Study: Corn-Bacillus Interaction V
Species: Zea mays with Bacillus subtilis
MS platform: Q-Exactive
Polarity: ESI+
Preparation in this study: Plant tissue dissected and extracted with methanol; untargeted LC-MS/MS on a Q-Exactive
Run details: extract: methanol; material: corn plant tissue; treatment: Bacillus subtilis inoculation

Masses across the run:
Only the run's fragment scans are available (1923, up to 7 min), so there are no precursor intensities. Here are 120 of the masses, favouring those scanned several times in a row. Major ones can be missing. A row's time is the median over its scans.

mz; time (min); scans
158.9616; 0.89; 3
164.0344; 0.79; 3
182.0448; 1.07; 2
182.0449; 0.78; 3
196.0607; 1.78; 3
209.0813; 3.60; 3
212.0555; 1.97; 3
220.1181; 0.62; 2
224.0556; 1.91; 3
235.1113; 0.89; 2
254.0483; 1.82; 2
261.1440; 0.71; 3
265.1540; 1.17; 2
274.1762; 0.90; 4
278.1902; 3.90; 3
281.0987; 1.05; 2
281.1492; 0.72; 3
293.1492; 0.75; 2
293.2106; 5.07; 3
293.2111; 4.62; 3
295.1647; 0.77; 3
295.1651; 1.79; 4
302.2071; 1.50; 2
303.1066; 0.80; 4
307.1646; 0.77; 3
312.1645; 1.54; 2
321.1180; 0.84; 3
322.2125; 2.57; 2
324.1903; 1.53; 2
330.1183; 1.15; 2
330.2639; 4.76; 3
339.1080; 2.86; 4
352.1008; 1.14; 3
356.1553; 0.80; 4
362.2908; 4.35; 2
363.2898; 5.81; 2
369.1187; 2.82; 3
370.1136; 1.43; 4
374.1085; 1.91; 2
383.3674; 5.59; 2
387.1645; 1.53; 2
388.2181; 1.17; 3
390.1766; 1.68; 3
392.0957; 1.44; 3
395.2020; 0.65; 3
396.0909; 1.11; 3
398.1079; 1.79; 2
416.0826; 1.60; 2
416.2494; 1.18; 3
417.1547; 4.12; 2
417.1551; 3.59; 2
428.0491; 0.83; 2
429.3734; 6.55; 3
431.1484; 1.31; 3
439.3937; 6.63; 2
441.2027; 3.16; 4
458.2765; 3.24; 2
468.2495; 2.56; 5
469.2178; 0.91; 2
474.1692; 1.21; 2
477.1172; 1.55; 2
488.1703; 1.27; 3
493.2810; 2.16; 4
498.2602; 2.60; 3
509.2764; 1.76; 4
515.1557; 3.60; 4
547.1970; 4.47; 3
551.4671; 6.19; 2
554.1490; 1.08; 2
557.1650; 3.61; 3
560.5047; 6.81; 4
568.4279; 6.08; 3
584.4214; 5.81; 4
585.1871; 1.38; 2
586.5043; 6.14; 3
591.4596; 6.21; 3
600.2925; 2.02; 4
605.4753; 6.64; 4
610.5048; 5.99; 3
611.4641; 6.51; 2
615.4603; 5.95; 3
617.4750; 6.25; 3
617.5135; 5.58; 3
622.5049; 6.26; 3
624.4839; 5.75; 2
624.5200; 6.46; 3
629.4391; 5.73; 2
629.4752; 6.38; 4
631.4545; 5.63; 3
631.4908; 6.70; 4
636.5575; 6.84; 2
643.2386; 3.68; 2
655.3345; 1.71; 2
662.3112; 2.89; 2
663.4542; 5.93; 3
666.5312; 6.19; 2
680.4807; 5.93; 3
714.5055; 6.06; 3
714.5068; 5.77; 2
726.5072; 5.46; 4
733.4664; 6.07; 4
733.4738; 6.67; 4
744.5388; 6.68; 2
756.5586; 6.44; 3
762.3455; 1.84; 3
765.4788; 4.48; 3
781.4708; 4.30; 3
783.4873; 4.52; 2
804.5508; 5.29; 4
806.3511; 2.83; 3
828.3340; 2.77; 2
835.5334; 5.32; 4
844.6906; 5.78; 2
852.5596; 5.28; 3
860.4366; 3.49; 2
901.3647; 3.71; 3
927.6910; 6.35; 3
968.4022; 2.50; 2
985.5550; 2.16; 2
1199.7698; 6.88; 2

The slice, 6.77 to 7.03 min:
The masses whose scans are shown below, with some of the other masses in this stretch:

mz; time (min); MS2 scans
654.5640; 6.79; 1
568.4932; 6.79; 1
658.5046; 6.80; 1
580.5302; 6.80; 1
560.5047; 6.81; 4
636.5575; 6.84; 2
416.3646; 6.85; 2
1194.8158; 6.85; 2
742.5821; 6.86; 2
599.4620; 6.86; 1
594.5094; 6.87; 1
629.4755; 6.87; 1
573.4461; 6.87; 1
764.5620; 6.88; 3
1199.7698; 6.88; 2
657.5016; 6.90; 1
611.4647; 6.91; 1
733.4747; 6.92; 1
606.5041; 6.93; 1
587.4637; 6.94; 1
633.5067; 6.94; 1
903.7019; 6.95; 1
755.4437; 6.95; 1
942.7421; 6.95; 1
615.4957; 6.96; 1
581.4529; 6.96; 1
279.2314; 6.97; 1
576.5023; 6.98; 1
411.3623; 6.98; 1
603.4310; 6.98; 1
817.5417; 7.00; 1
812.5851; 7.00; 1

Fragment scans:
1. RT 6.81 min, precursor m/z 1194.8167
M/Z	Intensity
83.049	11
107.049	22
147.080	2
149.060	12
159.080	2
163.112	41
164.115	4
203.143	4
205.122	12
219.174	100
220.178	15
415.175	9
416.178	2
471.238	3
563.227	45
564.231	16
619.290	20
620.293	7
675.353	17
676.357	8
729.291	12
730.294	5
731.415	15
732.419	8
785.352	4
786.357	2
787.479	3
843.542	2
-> [M+NH4]+ of C73H108O12, probably Antioxidant 1010, CC(C)(C)c1cc(CCC(=O)OCC(COC(=O)CCc2cc(C(C)(C)C)c(O)c(C(C)(C)C)c2)(COC(=O)CCc2cc(C(C)(C)C)c(O)c(C(C)(C)C)c2)COC(=O)CCc2cc(C(C)(C)C)c(O)c(C(C)(C)C)c2)cc(C(C)(C)C)c1O.
Annotated peaks:
785.352 C45H53O12+
731.415 C44H59O9+
729.291 C41H45O12+
675.353 C40H51O9+
415.175 C23H27O7+
219.174 C15H23O+ from *Cc1cc(C(C)(C)C)c(O)c(C(C)(C)C)c1
205.122 C13H17O2+
203.143 C14H19O+
163.112 C11H15O+
149.060 C9H9O2+
107.049 C7H7O+ hydroxybenzyl
83.049 C5H7O+
Possible structures for C73H108O12 [M+NH4]+ (probability):
Antioxidant 1010, CC(C)(C)c1cc(CCC(=O)OCC(COC(=O)CCc2cc(C(C)(C)C)c(O)c(C(C)(C)C)c2)(COC(=O)CCc2cc(C(C)(C)C)c(O)c(C(C)(C)C)c2)COC(=O)CCc2cc(C(C)(C)C)c(O)c(C(C)(C)C)c2)cc(C(C)(C)C)c1O: 0.84
none of these: 0.16

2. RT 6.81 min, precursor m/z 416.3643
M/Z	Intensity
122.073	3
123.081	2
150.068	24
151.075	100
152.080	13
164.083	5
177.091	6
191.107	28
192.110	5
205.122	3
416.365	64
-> Candidate ion formulas, none certain: C24H51NO2P+ 0.10.

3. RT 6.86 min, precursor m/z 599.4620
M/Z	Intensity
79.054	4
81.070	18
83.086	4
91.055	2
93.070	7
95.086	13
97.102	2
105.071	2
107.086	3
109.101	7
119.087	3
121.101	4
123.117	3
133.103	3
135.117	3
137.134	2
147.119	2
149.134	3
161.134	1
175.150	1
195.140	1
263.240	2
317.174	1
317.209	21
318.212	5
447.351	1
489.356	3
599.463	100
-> Ion C36H64NaO5+, likely [M+Na]+ of C36H64O5; structure open. Another ion of the same compound would help confirm this.
Annotated peaks:
599.463 precursor
317.209 C18H30NaO3+
135.117 C10H15+
123.117 C9H15+
121.101 C9H13+
109.101 C8H13+
107.086 C8H11+
105.071 C8H9+
97.102 C7H13+
95.086 C7H11+
93.070 C7H9+
91.055 C7H7+
83.086 C6H11+
81.070 C6H9+
79.054 C6H7+

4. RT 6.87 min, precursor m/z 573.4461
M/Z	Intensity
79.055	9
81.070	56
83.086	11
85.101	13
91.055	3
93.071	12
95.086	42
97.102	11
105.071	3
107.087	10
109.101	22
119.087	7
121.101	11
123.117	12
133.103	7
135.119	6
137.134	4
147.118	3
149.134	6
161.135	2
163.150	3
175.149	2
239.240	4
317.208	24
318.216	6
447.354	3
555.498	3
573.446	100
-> Tentative composition C34H62NaO5+.
Annotated peaks:
573.446 precursor
317.208 C18H30NaO3+
123.117 C9H15+
121.101 C9H13+
109.101 C8H13+
105.071 C8H9+
97.102 C7H13+
95.086 C7H11+
93.071 C7H9+
91.055 C7H7+
85.101 C6H13+
83.086 C6H11+
81.070 C6H9+
79.055 C6H7+

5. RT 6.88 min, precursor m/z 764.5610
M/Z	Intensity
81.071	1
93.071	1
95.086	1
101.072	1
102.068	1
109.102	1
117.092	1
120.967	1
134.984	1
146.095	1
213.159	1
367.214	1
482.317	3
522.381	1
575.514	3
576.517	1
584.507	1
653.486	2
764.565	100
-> Tentative composition C42H79NNaO9+. This scan alone may not settle the call.
Annotated peaks:
764.565 precursor
522.381 C30H52NO6+
146.095 C8H13NNa+
117.092 C6H13O2+
109.102 C8H13+
95.086 C7H11+
93.071 C7H9+
81.071 C6H9+

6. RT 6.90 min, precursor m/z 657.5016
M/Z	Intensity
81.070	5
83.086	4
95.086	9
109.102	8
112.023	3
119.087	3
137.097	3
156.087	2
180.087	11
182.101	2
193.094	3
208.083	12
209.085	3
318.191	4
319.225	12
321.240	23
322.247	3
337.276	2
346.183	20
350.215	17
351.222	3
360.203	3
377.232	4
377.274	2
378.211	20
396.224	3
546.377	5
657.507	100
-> Small ions: 137.097 C9H13O+, 119.087 C9H11+, 95.086 C7H11+, 83.086 C6H11+, 81.070 C6H9+.

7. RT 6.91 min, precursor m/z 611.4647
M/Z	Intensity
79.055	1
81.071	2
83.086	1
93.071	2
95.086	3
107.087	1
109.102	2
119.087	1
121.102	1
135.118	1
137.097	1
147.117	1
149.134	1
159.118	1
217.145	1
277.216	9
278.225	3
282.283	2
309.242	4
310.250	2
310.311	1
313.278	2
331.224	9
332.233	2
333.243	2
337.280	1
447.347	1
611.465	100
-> Tentative composition C37H64NaO5+.
Annotated peaks:
611.465 precursor
333.243 C21H33O3+
331.224 C19H32NaO3+
309.242 C19H33O3+
278.225 C18H30O2+•
277.216 C18H29O2+
147.117 C11H15+
137.097 C9H13O+
121.102 C9H13+
107.087 C8H11+
95.086 C7H11+
93.071 C7H9+
83.086 C6H11+
81.071 C6H9+
79.055 C6H7+

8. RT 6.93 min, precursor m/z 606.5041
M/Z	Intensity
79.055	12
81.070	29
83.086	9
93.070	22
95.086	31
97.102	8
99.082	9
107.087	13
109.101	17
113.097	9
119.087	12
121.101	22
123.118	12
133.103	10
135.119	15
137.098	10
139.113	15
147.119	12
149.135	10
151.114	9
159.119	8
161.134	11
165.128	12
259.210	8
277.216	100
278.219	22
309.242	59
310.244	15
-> Small ions: 165.128 C11H17O+, 121.101 C9H13+, 109.101 C8H13+, 107.087 C8H11+, 97.102 C7H13+, 95.086 C7H11+, 93.070 C7H9+, 83.086 C6H11+, 81.070 C6H9+, 79.055 C6H7+.

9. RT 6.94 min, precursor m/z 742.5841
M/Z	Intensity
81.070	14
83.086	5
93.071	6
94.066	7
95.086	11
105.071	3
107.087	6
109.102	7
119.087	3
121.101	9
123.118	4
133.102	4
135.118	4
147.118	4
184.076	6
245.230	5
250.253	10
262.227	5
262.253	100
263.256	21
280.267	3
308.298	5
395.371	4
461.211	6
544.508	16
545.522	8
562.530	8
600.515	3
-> Lipid HexCer 36:2;O3 (C42H79NO9, [M+H]+); chains and positions are not fixed.
Annotated peaks:
544.508 C36H66NO2+ loss of C6H14O7
262.253 C18H32N+
250.253 C17H32N+
184.076 C12H10NO+
123.118 C9H15+
121.101 C9H13+
95.086 C7H11+
94.066 C6H8N+
93.071 C7H9+
83.086 C6H11+
81.070 C6H9+

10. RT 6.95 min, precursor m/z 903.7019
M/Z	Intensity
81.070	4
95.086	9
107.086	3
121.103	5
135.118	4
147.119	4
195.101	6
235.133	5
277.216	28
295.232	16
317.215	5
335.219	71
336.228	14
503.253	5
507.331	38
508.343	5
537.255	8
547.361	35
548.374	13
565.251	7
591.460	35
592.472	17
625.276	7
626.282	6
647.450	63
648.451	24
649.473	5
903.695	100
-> Small ions: 135.118 C10H15+, 95.086 C7H11+, 81.070 C6H9+.

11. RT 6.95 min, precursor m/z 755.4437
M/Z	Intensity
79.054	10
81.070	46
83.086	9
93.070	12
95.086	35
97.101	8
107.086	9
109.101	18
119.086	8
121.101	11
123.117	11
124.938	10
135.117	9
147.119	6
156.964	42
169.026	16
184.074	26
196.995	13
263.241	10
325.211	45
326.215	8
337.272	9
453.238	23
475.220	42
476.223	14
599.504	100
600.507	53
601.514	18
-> Small ions: 135.117 C10H15+, 123.117 C9H15+, 121.101 C9H13+, 119.086 C9H11+, 109.101 C8H13+, 107.086 C8H11+, 97.101 C7H13+, 95.086 C7H11+, 93.070 C7H9+, 83.086 C6H11+, 81.070 C6H9+, 79.054 C6H7+.

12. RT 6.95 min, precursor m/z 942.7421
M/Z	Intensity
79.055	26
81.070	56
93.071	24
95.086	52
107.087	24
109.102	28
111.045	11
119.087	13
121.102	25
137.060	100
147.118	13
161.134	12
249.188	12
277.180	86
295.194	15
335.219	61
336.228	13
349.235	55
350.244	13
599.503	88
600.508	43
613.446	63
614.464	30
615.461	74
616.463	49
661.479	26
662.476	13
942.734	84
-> Small ions: 119.087 C9H11+, 111.045 C6H7O2+, 95.086 C7H11+, 81.070 C6H9+, 79.055 C6H7+.

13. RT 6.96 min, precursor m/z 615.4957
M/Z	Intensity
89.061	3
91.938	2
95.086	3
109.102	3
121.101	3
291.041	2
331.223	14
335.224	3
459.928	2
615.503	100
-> Small ions: 121.101 C9H13+, 109.102 C8H13+, 95.086 C7H11+, 89.061 C4H9O2+. Commonly read as 89.061 (polyethylene glycol unit), though other structures fit. Candidate ion formulas, none certain: C34H67N2O7+ 0.19.

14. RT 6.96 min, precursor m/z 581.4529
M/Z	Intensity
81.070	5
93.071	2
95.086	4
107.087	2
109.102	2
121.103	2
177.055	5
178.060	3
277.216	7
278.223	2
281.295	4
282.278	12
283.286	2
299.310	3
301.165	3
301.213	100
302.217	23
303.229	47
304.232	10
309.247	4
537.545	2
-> Ion C36H62NaO4+, likely [M+Na]+ of C36H62O4; structure open. Class: Fatty Acyls.
Annotated peaks:
303.229 C18H32NaO2+
301.213 C18H30NaO2+
277.216 C18H29O2+
177.055 C10H9O3+
81.070 C6H9+
Possible structures for C36H62O4 [M+Na]+ (probability):
FAHFA 18:2/18:2, CCCCCC=CCC=CCCCCCCCC(=O)OC(C=CCC=CCCCCC)CCCCCCC(=O)O: 0.26
Ricinoleic acid-C18:3, CCCCCC=CCC=CCC=CCCCCC(=O)OC(CC=CCCCCCCCC(=O)O)CCCCCC: 0.20
CCCCCC=CCC=CCCCCCCCC(=O)OC(C=CC=CCCCCCCCC(=O)O)CCCCC: 0.11
CCCCCC=CCC=CCCCCCCCC(=O)OC(CC=CCC=CCCCCCCCC(=O)O)CCC: 0.04
CCCCCC=CC=CC(CCCCCCCC(=O)O)OC(=O)CCCCCCCC=CCC=CCCCCC: 0.04
none of these: 0.35

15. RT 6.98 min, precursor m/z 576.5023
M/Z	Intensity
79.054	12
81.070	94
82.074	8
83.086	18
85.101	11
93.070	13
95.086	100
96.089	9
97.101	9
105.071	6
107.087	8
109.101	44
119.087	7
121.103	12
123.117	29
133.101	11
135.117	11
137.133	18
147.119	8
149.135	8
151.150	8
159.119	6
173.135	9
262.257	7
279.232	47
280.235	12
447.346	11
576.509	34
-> Candidate ion formulas, none certain: C33H70NO4S+ 0.84. Under C33H70NO4S+: fragments: 279.232 C18H31O2+, 137.133 C10H17+, 135.117 C10H15+, 133.101 C10H13+, 123.117 C9H15+, 109.101 C8H13+, 97.101 C7H13+, 95.086 C7H11+, 93.070 C7H9+, 85.101 C6H13+, 83.086 C6H11+, 81.070 C6H9+, 79.054 C6H7+.

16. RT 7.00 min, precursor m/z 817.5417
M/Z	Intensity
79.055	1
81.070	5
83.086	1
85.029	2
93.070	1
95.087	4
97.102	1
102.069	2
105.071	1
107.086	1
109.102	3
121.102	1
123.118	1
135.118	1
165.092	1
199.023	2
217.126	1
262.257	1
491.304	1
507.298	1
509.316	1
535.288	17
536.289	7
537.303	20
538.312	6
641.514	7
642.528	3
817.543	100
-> Small ions: 123.118 C9H15+, 107.086 C8H11+, 95.087 C7H11+, 85.029 C4H5O2+, 83.086 C6H11+, 81.070 C6H9+.

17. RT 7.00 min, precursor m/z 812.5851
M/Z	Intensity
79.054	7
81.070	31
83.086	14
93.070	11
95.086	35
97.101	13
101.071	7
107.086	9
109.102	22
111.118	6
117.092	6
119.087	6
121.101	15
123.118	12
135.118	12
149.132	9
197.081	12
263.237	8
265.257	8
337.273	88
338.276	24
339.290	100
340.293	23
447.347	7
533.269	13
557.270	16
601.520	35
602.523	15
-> Small ions: 149.132 C11H17+, 121.101 C9H13+, 107.086 C8H11+, 101.071 C4H9N2O+, 97.101 C7H13+, 95.086 C7H11+, 93.070 C7H9+, 83.086 C6H11+, 81.070 C6H9+, 79.054 C6H7+.

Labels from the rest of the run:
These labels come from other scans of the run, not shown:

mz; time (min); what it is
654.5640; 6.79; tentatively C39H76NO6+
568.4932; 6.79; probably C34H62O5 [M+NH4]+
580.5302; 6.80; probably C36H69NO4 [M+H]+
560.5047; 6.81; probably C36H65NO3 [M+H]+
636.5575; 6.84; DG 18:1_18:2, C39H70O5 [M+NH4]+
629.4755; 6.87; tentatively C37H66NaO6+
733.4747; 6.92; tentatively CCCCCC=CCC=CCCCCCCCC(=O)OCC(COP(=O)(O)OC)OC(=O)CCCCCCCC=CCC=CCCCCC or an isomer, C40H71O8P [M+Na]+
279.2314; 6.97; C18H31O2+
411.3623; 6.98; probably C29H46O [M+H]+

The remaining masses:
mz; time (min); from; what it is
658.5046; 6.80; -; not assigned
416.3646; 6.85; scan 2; not assigned
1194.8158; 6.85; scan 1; likely Antioxidant 1010, C73H108O12 [M+NH4]+, usually a lab contaminant
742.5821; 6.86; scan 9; HexCer 36:2;O3, C42H79NO9 [M+H]+
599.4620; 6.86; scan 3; probably C36H64O5 [M+Na]+
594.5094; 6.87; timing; probably [M+NH4]+ of the molecule that gives 599.4620 (C36H64O5)
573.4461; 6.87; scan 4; tentatively C34H62NaO5+
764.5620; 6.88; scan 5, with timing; probably [M+Na]+ of the molecule that gives 742.5821 (HexCer 36:2;O3)
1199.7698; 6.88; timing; probably [M+Na]+ of the molecule that gives 1194.8158 (likely Antioxidant 1010), usually a lab contaminant
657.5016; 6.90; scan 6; not assigned
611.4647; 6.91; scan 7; tentatively C37H64NaO5+
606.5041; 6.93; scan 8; not assigned
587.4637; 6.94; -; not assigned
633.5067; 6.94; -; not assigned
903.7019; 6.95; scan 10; not assigned
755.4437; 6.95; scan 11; not assigned
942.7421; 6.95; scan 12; not assigned
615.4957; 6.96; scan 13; not assigned
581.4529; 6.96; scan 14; probably C36H62O4 [M+Na]+
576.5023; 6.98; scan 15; not assigned
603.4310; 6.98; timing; probably [M+2Na-H]+ of the molecule that gives 581.4529 (C36H62O4)
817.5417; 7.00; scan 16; not assigned
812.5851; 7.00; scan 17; not assigned

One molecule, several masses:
- At 6.85 min, 2 masses probably come from one molecule, likely Antioxidant 1010 (C73H108O12), usually a lab contaminant: 1194.8158 [M+NH4]+ and 1199.7698 [M+Na]+.
- At 6.86 min, 2 masses probably come from one molecule, HexCer 36:2;O3 (C42H79NO9): 742.5821 [M+H]+ and 764.5620 [M+Na]+.
- At 6.86 min, 2 masses probably come from one molecule, C36H64O5: 599.4620 [M+Na]+ and 594.5094 [M+NH4]+.
- At 6.96 min, 2 masses probably come from one molecule, C36H62O4: 581.4529 [M+Na]+ and 603.4310 [M+2Na-H]+.